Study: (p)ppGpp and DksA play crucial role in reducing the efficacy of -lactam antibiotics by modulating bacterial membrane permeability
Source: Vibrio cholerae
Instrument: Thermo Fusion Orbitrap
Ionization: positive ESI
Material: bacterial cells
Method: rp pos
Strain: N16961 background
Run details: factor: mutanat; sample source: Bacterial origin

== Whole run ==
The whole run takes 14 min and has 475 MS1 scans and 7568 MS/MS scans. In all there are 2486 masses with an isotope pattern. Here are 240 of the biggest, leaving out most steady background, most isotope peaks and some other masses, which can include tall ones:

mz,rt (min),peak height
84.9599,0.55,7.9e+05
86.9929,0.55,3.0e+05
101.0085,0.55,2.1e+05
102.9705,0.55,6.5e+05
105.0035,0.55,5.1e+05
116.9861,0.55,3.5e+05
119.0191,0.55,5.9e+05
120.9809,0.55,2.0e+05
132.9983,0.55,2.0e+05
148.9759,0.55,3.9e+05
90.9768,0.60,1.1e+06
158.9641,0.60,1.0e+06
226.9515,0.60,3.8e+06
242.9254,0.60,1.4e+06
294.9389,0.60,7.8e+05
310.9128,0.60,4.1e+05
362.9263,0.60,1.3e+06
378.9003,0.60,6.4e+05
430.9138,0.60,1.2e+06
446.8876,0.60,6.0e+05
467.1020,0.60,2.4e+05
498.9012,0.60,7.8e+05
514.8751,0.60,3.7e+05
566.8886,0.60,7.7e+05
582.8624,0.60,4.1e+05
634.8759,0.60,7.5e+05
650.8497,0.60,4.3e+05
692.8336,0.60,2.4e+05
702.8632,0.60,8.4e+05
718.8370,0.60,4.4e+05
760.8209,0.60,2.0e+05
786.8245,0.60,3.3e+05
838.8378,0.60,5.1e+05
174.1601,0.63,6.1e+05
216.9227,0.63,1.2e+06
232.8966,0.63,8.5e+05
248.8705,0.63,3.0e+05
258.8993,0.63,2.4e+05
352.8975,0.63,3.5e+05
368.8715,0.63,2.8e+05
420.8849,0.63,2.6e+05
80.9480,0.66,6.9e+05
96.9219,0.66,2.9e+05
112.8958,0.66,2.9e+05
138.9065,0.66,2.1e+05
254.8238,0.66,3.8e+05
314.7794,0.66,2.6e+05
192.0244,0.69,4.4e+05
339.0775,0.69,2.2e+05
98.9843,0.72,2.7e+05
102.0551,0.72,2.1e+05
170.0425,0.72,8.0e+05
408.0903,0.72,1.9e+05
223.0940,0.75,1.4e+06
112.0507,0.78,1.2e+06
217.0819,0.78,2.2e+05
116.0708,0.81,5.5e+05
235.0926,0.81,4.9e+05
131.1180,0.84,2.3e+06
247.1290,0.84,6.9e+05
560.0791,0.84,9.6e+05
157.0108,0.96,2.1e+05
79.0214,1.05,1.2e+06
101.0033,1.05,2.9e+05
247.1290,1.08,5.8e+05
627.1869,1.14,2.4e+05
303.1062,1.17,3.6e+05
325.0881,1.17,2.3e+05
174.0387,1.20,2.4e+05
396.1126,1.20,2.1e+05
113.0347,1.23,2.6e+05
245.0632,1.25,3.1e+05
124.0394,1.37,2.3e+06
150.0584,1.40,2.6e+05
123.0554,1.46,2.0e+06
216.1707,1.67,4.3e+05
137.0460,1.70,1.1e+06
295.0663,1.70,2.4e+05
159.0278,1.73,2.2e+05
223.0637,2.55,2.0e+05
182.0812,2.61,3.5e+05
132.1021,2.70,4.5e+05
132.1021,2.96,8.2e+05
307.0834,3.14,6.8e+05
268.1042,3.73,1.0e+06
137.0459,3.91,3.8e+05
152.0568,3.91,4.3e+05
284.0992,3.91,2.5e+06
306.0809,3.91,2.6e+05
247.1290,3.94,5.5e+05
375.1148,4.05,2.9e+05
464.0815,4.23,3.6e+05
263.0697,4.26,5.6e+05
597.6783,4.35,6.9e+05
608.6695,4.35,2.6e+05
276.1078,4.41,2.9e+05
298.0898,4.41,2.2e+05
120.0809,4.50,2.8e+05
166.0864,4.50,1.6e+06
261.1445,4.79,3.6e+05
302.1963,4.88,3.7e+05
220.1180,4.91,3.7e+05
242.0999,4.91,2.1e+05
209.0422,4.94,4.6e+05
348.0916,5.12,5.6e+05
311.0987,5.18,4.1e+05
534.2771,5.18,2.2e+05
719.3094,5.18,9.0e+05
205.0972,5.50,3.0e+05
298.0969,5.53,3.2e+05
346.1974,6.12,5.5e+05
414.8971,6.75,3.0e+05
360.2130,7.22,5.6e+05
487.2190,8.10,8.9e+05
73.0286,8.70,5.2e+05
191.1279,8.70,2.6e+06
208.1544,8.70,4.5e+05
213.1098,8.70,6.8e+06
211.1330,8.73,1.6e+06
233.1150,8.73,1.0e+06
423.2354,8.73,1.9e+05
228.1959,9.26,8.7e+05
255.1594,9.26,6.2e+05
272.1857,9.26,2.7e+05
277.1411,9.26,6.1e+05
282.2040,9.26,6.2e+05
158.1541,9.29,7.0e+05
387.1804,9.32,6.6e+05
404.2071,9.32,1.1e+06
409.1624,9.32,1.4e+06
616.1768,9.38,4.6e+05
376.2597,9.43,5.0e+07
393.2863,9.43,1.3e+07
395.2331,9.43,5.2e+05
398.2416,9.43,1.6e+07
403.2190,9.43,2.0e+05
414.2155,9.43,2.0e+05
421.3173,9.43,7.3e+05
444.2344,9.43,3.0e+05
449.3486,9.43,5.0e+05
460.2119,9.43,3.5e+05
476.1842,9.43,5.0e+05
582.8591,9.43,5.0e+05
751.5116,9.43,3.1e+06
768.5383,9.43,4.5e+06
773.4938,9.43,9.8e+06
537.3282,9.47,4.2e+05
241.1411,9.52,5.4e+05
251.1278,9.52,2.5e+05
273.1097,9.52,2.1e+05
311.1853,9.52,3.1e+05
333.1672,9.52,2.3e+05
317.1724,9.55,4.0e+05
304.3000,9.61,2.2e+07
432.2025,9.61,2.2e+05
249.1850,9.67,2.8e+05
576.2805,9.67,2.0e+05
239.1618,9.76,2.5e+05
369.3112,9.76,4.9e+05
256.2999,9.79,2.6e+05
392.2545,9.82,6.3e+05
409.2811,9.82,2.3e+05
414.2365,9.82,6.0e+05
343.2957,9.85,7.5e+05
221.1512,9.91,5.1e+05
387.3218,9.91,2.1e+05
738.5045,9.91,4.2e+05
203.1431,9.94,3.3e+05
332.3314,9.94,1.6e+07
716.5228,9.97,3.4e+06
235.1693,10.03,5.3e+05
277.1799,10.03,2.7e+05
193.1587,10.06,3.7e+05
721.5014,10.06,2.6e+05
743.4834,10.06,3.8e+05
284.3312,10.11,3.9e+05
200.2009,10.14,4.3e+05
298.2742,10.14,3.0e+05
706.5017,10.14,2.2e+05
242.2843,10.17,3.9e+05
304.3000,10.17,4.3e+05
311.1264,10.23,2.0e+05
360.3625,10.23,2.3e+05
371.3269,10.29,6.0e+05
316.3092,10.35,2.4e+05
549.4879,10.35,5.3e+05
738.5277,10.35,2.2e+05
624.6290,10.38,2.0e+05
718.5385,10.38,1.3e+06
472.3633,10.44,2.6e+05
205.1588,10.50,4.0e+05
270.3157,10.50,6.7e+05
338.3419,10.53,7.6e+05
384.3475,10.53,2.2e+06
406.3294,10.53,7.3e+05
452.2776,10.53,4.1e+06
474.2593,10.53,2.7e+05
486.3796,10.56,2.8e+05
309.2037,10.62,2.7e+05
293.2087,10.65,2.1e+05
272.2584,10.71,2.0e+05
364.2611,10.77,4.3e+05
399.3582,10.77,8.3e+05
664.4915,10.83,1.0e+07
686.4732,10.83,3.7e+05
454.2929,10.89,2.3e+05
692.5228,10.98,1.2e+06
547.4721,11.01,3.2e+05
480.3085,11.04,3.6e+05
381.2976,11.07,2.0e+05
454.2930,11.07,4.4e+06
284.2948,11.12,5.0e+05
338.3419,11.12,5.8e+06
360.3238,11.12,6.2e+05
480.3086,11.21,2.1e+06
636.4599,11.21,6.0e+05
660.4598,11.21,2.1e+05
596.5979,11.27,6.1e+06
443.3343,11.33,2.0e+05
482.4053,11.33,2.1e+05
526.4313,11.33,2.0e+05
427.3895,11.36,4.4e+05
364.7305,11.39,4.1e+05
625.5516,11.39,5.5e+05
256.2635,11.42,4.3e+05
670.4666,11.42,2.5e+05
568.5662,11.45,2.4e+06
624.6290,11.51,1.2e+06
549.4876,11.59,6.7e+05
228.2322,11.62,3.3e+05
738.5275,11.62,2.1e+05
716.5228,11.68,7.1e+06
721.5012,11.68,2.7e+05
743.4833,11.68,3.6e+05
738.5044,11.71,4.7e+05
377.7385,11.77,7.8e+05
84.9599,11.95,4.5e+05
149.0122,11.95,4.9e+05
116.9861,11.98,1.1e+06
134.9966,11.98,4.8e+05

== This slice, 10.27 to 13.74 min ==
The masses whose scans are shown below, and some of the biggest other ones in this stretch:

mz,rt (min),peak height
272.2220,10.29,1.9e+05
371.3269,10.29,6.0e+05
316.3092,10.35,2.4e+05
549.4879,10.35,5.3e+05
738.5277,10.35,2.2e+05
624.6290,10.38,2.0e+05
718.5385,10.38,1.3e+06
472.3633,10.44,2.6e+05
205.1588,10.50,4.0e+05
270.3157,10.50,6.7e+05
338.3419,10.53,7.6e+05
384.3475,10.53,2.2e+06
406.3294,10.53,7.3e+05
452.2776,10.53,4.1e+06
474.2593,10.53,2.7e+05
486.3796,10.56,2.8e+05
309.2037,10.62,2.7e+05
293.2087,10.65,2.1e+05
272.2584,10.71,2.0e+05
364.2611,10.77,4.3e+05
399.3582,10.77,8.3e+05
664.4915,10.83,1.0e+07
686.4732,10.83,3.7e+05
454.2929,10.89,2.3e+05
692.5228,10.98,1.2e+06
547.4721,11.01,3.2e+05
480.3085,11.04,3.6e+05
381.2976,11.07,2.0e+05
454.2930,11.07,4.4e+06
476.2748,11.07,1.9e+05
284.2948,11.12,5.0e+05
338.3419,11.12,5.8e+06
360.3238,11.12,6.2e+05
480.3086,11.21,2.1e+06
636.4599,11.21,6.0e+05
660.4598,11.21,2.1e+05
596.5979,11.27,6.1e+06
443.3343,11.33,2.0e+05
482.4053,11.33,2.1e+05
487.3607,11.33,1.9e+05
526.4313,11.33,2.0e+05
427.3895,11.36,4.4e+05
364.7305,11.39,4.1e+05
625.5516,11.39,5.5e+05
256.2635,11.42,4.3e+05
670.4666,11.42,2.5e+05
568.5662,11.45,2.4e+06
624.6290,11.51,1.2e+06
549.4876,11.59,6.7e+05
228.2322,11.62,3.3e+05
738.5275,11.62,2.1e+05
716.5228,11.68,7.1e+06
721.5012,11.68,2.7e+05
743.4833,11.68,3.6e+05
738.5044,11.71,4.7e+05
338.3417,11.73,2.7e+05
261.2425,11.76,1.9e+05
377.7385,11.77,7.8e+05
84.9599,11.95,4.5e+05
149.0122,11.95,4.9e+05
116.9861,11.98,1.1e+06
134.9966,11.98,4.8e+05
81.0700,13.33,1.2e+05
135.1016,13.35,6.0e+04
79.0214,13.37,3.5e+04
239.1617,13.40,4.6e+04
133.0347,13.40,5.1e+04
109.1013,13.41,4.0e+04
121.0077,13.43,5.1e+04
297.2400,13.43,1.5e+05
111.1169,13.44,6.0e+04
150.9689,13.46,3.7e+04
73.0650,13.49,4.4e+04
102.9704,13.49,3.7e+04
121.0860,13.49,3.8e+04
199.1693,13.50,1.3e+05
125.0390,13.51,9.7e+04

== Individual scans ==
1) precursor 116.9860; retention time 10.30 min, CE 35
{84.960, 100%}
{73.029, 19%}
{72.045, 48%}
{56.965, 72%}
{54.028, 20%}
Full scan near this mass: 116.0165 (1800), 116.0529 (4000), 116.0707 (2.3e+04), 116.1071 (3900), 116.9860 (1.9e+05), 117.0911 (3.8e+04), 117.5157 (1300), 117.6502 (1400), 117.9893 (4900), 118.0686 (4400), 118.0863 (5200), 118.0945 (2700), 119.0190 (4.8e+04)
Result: Reads as inorganic or metal-containing ion.

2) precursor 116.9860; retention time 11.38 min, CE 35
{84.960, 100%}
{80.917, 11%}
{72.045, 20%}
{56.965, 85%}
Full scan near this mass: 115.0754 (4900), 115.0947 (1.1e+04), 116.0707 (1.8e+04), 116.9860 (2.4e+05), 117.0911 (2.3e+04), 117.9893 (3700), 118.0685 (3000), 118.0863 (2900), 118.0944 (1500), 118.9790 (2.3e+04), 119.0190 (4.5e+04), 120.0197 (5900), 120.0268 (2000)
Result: Reads as inorganic or metal-containing ion. This scan alone may not settle the call.

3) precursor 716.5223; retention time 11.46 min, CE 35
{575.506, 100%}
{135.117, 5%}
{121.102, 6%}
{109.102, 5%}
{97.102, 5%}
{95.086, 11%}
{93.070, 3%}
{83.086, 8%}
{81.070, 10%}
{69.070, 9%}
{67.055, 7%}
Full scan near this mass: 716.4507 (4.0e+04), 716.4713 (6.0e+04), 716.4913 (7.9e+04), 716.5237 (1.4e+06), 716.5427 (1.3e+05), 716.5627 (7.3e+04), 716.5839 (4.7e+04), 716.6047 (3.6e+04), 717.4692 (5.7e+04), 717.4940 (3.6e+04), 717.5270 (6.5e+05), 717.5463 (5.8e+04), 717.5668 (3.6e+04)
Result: PE 34:2, C39H74NO8P, [M+H]+; phosphatidylethanolamine by its class-specific fragments.
Annotated peaks: 67.055 = C5H7+; 69.070 = C5H9+; 81.070 = C6H9+; 83.086 = C6H11+; 95.086 = C7H11+; 97.102 = C7H13+; 109.102 = C8H13+; 121.102 = C9H13+; 135.117 = C10H15+; 575.506 = C37H67O4+

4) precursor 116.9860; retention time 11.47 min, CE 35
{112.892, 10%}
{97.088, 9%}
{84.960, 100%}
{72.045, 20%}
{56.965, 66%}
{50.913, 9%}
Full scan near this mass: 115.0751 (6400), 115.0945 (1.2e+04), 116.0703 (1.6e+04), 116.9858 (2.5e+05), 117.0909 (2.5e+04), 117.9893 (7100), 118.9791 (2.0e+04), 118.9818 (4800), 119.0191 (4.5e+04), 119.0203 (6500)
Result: Reads as inorganic or metal-containing ion. This scan alone may not settle the call.

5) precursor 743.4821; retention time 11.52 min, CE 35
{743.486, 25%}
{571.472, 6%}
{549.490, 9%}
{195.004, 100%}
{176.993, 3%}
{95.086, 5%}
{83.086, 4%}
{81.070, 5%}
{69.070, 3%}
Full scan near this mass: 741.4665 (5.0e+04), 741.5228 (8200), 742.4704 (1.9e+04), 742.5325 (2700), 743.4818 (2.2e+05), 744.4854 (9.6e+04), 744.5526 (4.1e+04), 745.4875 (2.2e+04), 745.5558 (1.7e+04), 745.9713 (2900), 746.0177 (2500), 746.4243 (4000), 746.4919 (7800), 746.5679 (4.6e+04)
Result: Ion C38H73NaO10P+, likely [M+Na]+ of C38H73O10P; structure open.
Annotated peaks: 81.070 = C6H9+; 95.086 = C7H11+; 195.004 = C3H9NaO6P+; 571.472 = C35H64NaO4+; 743.486 = precursor

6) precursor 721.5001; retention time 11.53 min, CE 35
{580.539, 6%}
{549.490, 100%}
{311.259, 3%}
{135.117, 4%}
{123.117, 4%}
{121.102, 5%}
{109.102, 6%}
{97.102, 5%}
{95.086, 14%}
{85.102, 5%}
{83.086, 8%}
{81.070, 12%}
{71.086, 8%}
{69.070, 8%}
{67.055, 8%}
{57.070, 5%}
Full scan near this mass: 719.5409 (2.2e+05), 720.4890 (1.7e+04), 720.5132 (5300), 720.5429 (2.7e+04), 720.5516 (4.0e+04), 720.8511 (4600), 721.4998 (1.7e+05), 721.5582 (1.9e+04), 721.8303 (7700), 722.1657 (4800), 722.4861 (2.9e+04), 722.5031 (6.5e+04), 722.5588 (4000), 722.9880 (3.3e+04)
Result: Elutes with scan 5, and the two masses fit one molecule, C38H73O10P, as [M+Na]+ there and [M+H]+ here. The ion is then C38H74O10P+.
Annotated peaks: 57.070 = C4H9+; 67.055 = C5H7+; 69.070 = C5H9+; 71.086 = C5H11+; 81.070 = C6H9+; 83.086 = C6H11+; 85.102 = C6H13+; 95.086 = C7H11+; 97.102 = C7H13+; 109.102 = C8H13+; 121.102 = C9H13+; 549.490 = C35H65O4+

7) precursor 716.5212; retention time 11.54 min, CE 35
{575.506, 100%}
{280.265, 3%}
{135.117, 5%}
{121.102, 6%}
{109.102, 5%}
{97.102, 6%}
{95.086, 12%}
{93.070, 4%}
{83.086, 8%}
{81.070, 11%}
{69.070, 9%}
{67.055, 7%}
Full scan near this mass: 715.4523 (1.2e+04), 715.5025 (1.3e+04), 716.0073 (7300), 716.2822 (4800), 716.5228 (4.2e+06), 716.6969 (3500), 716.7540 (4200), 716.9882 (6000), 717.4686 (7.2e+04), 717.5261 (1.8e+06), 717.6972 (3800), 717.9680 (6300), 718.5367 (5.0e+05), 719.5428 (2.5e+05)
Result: PE 34:2, C39H74NO8P, [M+H]+; phosphatidylethanolamine by its class-specific fragments.
Annotated peaks: 67.055 = C5H7+; 69.070 = C5H9+; 81.070 = C6H9+; 83.086 = C6H11+; 95.086 = C7H11+; 97.102 = C7H13+; 109.102 = C8H13+; 121.102 = C9H13+; 135.117 = C10H15+; 575.506 = C37H67O4+

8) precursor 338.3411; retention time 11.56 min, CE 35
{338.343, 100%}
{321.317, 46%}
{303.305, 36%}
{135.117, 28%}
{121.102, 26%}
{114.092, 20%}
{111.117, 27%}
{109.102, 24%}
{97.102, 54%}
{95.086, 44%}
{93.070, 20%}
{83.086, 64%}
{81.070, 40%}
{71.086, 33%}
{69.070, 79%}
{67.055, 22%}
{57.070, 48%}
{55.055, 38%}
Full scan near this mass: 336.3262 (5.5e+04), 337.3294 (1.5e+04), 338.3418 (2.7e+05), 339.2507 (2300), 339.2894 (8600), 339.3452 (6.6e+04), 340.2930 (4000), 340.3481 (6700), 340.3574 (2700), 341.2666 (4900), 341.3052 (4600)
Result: [M+H]+ of FA 22:1 amide, C22H43NO; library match, given at the level the spectrum supports. Double-bond position and branching are not determined.
Annotated peaks: 55.055 = C4H7+; 57.070 = C4H9+; 67.055 = C5H7+; 69.070 = C5H9+; 71.086 = C5H11+; 81.070 = C6H9+; 83.086 = C6H11+; 93.070 = C7H9+; 95.086 = C7H11+; 97.102 = C7H13+; 109.102 = C8H13+; 111.117 = C8H15+; 114.092 = C6H12NO+; 121.102 = C9H13+; 135.117 = C10H15+; 303.305 = C22H39+; 321.317 = C22H41O+; 338.343 = precursor

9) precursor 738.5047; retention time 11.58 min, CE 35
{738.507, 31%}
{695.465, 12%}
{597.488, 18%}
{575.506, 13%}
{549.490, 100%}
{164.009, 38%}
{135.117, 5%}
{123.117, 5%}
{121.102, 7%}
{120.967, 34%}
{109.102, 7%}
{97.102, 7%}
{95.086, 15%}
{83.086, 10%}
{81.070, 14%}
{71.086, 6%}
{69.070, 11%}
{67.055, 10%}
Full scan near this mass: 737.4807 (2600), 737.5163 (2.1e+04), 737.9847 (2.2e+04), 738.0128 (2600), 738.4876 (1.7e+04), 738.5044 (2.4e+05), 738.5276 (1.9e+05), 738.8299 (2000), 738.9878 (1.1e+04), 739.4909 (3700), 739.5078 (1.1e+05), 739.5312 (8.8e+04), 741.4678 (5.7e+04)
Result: Elutes with scan 3, and together they fit one molecule, C39H74NO8P, as [M+H]+ there and [M+Na]+ here. That would make the ion C39H74NNaO8P+.
Annotated peaks: 67.055 = C5H7+; 69.070 = C5H9+; 71.086 = C5H11+; 81.070 = C6H9+; 83.086 = C6H11+; 95.086 = C7H11+; 97.102 = C7H13+; 109.102 = C8H13+; 121.102 = C9H13+; 123.117 = C9H15+; 135.117 = C10H15+; 164.009 = C2H8NNaO4P+; 549.490 = C35H65O4+; 575.506 = C37H67O4+; 597.488 = C37H66NaO4+; 695.465 = C37H69NaO8P+; 738.507 = precursor

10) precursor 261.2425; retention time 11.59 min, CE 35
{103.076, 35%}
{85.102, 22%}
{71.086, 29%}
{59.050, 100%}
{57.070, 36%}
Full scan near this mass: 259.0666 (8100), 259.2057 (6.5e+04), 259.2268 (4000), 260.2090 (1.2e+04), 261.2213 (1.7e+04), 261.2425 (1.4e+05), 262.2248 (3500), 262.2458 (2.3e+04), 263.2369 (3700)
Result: Ion C15H33O3+, likely [M+H]+ of C15H32O3; structure open.
Structure candidates for C15H32O3 [M+H]+, most likely first: 1-[2-(2-methoxyethoxy)ethoxy]decane, CCCCCCCCCCOCCOCCOC (45%); something else (55%)
Annotated peaks: 57.070 = C4H9+; 59.050 = C3H7O+; 71.086 = C5H11+; 85.102 = C6H13+; 103.076 = C5H11O2+

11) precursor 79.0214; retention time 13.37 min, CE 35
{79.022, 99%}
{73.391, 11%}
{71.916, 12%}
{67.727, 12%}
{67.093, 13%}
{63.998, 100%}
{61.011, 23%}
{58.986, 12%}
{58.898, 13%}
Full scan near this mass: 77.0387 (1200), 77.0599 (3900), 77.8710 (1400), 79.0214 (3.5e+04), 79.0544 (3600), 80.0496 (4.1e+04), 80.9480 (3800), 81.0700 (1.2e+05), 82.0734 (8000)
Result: Likely Dimethyl sulfoxide, C[S+](C)[O-] or a close isomer (C2H6OS, [M+H]+).
Structure candidates for C2H6OS [M+H]+, most likely first: Dimethyl sulfoxide, C[S+](C)[O-] (38%); 2-Mercaptoethanol, OCCS (10%); 1-sulfanylethanol, CC(O)S (4%); something else (48%)
Annotated peaks: 61.011 = C2H5S+; 79.022 = precursor

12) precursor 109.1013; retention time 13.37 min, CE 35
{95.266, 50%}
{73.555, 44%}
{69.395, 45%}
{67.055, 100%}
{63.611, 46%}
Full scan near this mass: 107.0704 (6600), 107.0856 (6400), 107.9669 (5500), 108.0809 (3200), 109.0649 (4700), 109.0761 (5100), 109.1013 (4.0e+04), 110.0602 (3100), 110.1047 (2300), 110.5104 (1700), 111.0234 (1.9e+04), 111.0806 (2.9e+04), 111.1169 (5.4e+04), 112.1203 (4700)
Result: Composition C8H13+; not identified further. This scan alone may not settle the call. Much of the strong signal is not assigned to this ion.

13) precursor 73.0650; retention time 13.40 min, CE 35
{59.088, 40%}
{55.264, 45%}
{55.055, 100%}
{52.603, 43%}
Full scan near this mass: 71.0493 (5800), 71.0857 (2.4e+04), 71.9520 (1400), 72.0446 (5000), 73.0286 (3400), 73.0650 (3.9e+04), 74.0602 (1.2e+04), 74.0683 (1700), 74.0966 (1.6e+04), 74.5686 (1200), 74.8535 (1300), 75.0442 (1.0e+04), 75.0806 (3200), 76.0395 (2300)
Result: Composition C4H9O+; not identified further. Much of the strong signal is not assigned to this ion.

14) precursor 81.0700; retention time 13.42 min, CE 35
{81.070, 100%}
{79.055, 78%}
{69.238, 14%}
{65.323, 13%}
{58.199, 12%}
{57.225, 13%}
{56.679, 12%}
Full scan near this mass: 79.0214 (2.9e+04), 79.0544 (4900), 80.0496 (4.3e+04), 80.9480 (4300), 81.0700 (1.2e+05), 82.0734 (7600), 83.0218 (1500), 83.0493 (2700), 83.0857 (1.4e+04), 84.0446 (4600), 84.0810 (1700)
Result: Composition C6H9+; not identified further. This scan alone may not settle the call.

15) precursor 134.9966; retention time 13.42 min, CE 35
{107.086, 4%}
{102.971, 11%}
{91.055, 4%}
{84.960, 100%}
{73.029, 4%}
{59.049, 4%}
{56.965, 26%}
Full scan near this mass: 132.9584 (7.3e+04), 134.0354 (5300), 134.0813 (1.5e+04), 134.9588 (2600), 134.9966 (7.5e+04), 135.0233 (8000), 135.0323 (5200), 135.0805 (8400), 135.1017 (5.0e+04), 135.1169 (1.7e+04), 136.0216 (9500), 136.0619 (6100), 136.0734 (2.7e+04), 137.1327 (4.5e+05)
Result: Reads as calcium adduct ion (CaC2H7O4+). The spectrum may be mixed.

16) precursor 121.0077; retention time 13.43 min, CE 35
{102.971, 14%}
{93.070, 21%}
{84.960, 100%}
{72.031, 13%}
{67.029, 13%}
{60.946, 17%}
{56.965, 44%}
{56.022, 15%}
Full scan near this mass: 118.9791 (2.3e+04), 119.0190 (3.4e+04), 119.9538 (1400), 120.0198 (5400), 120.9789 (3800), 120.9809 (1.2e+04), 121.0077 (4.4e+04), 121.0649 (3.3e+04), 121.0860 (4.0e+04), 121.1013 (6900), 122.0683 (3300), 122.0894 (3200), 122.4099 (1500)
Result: Reads as calcium adduct ion (CaC4H5N2+). This scan alone may not settle the call. The spectrum may be mixed.

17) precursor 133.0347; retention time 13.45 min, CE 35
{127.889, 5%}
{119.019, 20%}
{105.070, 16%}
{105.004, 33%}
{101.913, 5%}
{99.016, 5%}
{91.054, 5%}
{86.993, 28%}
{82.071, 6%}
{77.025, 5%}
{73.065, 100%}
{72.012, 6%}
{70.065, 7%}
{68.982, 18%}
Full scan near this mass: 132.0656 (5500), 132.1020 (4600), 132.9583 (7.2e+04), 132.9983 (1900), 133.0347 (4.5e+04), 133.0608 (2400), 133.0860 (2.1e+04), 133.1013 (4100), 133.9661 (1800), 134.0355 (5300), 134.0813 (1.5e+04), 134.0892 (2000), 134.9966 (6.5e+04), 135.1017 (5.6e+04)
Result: Reads as magnesium adduct ion (MgC3H9O4+). The spectrum may be mixed.

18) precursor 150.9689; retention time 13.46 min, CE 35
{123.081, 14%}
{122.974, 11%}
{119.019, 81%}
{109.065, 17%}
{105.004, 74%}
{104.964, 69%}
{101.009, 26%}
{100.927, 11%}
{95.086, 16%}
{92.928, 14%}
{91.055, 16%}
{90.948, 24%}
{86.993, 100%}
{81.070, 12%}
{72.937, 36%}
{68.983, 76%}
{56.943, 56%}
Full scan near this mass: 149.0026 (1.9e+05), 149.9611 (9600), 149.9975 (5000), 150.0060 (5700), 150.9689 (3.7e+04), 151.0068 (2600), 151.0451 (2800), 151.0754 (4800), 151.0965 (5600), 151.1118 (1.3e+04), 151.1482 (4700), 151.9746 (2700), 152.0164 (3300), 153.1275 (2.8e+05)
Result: Precursor loses CO to 122.974, CH2O2 to 104.964, C2H4O2 to 90.948. Formula: undetermined. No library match.

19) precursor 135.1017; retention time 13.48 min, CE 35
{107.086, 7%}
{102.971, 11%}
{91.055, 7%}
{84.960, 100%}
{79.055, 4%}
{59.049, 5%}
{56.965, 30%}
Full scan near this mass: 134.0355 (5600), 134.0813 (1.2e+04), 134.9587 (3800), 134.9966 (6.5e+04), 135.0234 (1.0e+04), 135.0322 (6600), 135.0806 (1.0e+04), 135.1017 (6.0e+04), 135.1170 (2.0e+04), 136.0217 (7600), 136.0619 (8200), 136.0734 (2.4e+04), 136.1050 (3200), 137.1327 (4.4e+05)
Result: Best ion formula, uncertain: C6H15O3+. Much of the strong signal is not assigned to this ion. The spectrum may be mixed.

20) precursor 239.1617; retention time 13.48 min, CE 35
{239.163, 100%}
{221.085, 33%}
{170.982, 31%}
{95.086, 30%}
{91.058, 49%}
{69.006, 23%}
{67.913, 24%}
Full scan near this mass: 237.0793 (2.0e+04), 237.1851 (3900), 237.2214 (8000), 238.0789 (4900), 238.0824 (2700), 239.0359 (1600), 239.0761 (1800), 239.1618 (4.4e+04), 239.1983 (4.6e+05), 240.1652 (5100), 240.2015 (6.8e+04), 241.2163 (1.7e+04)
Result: Reads as siloxane background ion. This scan alone may not settle the call. The spectrum may be mixed.

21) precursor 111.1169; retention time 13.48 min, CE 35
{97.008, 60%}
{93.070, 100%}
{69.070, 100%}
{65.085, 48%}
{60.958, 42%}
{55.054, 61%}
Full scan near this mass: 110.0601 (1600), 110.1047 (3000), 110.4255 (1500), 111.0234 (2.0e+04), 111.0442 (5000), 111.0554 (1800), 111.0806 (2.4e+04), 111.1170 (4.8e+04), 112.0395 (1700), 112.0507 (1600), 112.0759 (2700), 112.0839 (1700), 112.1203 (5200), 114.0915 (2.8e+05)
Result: Composition C8H15+; not identified further. The spectrum may be mixed.

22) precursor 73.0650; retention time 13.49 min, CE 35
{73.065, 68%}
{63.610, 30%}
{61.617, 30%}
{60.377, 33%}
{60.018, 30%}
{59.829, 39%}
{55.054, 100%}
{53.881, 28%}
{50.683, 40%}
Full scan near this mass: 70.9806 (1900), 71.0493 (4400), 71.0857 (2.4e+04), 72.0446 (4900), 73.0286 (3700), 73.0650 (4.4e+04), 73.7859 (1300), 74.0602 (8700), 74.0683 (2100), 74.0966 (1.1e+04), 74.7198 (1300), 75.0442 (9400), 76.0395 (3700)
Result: Composition C4H9O+; not identified further. Much of the strong signal is not assigned to this ion.

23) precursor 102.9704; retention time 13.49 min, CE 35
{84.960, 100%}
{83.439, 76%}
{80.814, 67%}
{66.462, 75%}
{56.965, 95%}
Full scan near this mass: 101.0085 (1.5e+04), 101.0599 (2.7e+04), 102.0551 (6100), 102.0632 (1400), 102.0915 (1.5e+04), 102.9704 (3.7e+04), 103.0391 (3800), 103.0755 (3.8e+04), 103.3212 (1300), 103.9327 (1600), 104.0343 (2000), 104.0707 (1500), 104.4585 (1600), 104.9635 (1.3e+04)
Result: Reads as inorganic or metal-containing ion. The spectrum may be mixed.

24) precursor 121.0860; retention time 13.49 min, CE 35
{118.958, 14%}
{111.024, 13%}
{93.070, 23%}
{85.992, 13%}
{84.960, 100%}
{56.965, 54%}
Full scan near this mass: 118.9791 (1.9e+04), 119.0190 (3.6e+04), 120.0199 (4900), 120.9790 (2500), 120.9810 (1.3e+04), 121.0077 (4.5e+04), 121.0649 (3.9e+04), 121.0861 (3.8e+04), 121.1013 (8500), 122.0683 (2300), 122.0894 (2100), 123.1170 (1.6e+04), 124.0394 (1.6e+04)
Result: Best ion formula, uncertain: C5H13O3+. This scan alone may not settle the call. Much of the strong signal is not assigned to this ion. The spectrum may be mixed.

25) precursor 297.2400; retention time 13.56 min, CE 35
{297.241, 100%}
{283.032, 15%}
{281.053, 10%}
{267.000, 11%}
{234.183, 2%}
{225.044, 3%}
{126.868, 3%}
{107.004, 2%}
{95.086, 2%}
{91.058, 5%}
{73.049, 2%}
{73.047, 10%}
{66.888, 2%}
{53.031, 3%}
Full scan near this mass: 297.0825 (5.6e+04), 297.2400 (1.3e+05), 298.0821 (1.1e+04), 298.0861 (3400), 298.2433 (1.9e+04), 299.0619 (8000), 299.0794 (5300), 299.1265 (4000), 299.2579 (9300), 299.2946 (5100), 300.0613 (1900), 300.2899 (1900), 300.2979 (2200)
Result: Composition C16H34NaO3+; not identified further. Another ion of the same compound would help confirm this.

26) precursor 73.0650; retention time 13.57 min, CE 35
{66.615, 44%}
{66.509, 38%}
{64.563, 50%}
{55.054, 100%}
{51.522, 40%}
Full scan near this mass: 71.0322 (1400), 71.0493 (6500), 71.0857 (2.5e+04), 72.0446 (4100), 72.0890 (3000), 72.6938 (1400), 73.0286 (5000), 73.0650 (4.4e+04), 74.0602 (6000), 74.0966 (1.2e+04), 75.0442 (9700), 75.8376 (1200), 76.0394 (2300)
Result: Composition C4H9O+; not identified further. This scan alone may not settle the call. Much of the strong signal is not assigned to this ion.

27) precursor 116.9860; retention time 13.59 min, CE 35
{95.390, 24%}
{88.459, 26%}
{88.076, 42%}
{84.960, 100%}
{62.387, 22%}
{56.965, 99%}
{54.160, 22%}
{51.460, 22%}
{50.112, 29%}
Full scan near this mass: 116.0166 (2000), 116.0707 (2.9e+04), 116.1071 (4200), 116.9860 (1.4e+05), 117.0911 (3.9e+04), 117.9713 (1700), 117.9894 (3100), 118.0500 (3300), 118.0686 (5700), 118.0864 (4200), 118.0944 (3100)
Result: Reads as inorganic or metal-containing ion. This scan alone may not settle the call.

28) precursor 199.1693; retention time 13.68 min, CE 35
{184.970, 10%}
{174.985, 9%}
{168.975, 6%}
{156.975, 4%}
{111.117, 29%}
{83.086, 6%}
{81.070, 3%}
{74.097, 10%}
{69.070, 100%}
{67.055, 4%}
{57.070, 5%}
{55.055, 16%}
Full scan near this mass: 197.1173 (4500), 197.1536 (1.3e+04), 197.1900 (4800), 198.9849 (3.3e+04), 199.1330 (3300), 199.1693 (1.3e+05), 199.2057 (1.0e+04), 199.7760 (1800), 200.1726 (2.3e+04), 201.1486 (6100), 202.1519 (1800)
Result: Ion C12H23O2+, likely [M+H]+ of C12H22O2; structure open.
Annotated peaks: 55.055 = C4H7+; 57.070 = C4H9+; 69.070 = C5H9+; 83.086 = C6H11+; 111.117 = C8H15+

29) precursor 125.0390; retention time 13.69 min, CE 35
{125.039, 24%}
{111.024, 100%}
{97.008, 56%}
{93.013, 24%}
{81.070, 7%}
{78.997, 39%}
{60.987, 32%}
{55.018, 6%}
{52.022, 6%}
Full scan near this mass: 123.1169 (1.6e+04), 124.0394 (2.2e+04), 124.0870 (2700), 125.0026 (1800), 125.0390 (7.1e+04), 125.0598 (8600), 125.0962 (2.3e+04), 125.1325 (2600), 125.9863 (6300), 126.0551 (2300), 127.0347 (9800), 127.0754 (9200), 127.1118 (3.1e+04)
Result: Reads as aluminium adduct ion (AlC2H10O4+).

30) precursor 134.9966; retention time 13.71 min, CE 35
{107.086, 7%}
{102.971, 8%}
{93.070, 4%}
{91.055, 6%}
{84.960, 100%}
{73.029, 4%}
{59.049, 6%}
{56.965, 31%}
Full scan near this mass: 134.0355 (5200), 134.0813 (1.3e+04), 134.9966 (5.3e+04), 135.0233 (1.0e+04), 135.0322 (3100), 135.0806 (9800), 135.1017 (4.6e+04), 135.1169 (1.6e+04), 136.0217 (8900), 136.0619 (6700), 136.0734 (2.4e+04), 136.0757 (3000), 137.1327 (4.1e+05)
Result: Reads as calcium adduct ion (CaC2H7O4+). The spectrum may be mixed.

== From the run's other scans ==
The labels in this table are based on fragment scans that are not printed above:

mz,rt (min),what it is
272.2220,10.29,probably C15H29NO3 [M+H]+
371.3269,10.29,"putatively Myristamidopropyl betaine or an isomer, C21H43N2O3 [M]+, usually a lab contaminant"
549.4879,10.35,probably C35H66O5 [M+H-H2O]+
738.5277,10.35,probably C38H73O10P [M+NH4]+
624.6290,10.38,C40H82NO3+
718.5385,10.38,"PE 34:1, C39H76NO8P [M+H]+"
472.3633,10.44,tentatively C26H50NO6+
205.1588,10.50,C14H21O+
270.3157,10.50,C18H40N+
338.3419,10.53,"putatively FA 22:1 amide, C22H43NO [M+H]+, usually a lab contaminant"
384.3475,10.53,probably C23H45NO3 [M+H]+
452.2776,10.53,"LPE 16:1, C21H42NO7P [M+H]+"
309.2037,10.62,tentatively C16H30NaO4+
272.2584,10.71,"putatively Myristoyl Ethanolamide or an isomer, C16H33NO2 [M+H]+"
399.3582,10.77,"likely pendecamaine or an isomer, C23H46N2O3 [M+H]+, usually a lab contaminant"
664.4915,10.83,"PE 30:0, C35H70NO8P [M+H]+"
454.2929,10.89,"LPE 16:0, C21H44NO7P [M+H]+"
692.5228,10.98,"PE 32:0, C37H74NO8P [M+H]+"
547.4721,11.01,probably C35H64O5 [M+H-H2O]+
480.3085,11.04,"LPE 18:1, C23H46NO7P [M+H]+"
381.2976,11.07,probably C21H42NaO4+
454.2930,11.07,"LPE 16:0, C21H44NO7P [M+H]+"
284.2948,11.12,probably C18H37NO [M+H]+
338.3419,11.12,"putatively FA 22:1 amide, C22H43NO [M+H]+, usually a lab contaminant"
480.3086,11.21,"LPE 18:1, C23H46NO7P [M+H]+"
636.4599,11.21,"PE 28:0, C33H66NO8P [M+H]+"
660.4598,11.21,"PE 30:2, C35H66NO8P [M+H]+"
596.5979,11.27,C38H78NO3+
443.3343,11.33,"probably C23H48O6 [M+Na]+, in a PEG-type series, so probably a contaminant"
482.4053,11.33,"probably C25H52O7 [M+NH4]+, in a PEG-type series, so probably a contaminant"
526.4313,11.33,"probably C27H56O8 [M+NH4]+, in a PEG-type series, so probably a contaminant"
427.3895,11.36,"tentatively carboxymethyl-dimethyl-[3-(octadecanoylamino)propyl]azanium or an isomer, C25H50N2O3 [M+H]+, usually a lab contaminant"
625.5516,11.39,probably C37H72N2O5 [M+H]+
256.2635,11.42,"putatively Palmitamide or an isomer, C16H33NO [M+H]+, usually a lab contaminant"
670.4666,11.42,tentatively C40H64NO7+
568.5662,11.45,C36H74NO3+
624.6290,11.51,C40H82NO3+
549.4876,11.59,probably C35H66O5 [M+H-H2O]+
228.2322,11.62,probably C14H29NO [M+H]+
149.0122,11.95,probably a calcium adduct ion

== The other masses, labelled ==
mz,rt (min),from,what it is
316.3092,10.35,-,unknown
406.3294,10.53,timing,probably [M+Na]+ of the molecule that gives 384.3475 (C23H45NO3)
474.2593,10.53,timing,probably [M+Na]+ of the molecule that gives 452.2776 (LPE 16:1)
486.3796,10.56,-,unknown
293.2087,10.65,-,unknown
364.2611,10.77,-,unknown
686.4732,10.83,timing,probably [M+Na]+ of the molecule that gives 664.4915 (PE 30:0)
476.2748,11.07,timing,probably [M+Na]+ of the molecule that gives 454.2930 (LPE 16:0)
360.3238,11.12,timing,"probably [M+Na]+ of the molecule that gives 338.3419 (putatively FA 22:1 amide), usually a lab contaminant"
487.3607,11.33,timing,"probably [M+Na]+ of the molecule that gives 482.4053 (C25H52O7), in a PEG-type series, so probably a contaminant"
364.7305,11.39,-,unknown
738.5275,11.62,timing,probably [M+NH4]+ of the molecule that gives 743.4833 (C38H73O10P)
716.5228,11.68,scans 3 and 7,"PE 34:2, C39H74NO8P [M+H]+"
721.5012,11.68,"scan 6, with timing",probably [M+H]+ of the molecule that gives 743.4833 (C38H73O10P)
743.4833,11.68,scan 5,probably C38H73O10P [M+Na]+
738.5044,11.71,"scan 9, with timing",probably [M+Na]+ of the molecule that gives 716.5228 (PE 34:2)
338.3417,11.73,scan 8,"putatively FA 22:1 amide, C22H43NO [M+H]+, usually a lab contaminant"
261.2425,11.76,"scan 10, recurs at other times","probably C15H32O3 [M+H]+ (perhaps background, or a peak's tail)"
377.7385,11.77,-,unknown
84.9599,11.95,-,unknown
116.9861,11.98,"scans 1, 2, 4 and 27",probably an inorganic or metal-containing ion
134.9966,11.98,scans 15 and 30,probably a calcium adduct ion
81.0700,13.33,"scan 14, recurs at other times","probably C6H9+ (perhaps background, or a peak's tail)"
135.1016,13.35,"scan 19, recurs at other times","tentatively C6H15O3+ (the spectrum may be mixed) (perhaps background, or a peak's tail)"
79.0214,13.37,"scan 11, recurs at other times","likely Dimethyl sulfoxide or an isomer, C2H6OS [M+H]+, usually a lab contaminant (perhaps background, or a peak's tail)"
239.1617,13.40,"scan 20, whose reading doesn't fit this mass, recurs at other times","unknown (perhaps background, or a peak's tail)"
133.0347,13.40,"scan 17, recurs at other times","probably a magnesium adduct ion (perhaps background, or a peak's tail)"
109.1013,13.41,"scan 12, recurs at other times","probably C8H13+ (the spectrum may be mixed) (perhaps background, or a peak's tail)"
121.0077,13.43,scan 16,probably a calcium adduct ion
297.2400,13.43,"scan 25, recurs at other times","probably C16H34NaO3+ (perhaps background, or a peak's tail)"
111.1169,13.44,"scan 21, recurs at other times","probably C8H15+ (the spectrum may be mixed) (perhaps background, or a peak's tail)"
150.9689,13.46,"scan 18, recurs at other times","unknown (perhaps background, or a peak's tail)"
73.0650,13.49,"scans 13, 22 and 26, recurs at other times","probably C4H9O+ (the spectrum may be mixed) (perhaps background, or a peak's tail)"
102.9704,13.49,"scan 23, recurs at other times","probably an inorganic or metal-containing ion (perhaps background, or a peak's tail)"
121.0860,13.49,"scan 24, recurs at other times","tentatively C5H13O3+ (the spectrum may be mixed) (perhaps background, or a peak's tail)"
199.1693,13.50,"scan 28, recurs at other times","probably C12H22O2 [M+H]+ (perhaps background, or a peak's tail)"
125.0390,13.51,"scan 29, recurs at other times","probably an aluminium adduct ion (perhaps background, or a peak's tail)"

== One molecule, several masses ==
- At 10.53 min, 2 masses probably come from one molecule, LPE 16:1 (C21H42NO7P): 452.2776 [M+H]+ and 474.2593 [M+Na]+.
- At 10.53 min, 2 masses probably come from one molecule, C23H45NO3: 384.3475 [M+H]+ and 406.3294 [M+Na]+.
- At 10.83 min, 2 masses probably come from one molecule, PE 30:0 (C35H70NO8P): 664.4915 [M+H]+ and 686.4732 [M+Na]+.
- At 11.07 min, 2 masses probably come from one molecule, LPE 16:0 (C21H44NO7P): 454.2930 [M+H]+ and 476.2748 [M+Na]+.
- At 11.12 min, 2 masses probably come from one molecule, putatively FA 22:1 amide (C22H43NO), usually a lab contaminant: 338.3419 [M+H]+ and 360.3238 [M+Na]+.
- At 11.33 min, 2 masses probably come from one molecule, C25H52O7, in a PEG-type series, so probably a contaminant: 482.4053 [M+NH4]+ and 487.3607 [M+Na]+.
- At 11.68 min, 2 masses probably come from one molecule, PE 34:2 (C39H74NO8P): 716.5228 [M+H]+ and 738.5044 [M+Na]+.
- At 11.68 min, 3 masses probably come from one molecule, C38H73O10P: 743.4833 [M+Na]+, 721.5012 [M+H]+ and 738.5275 [M+NH4]+.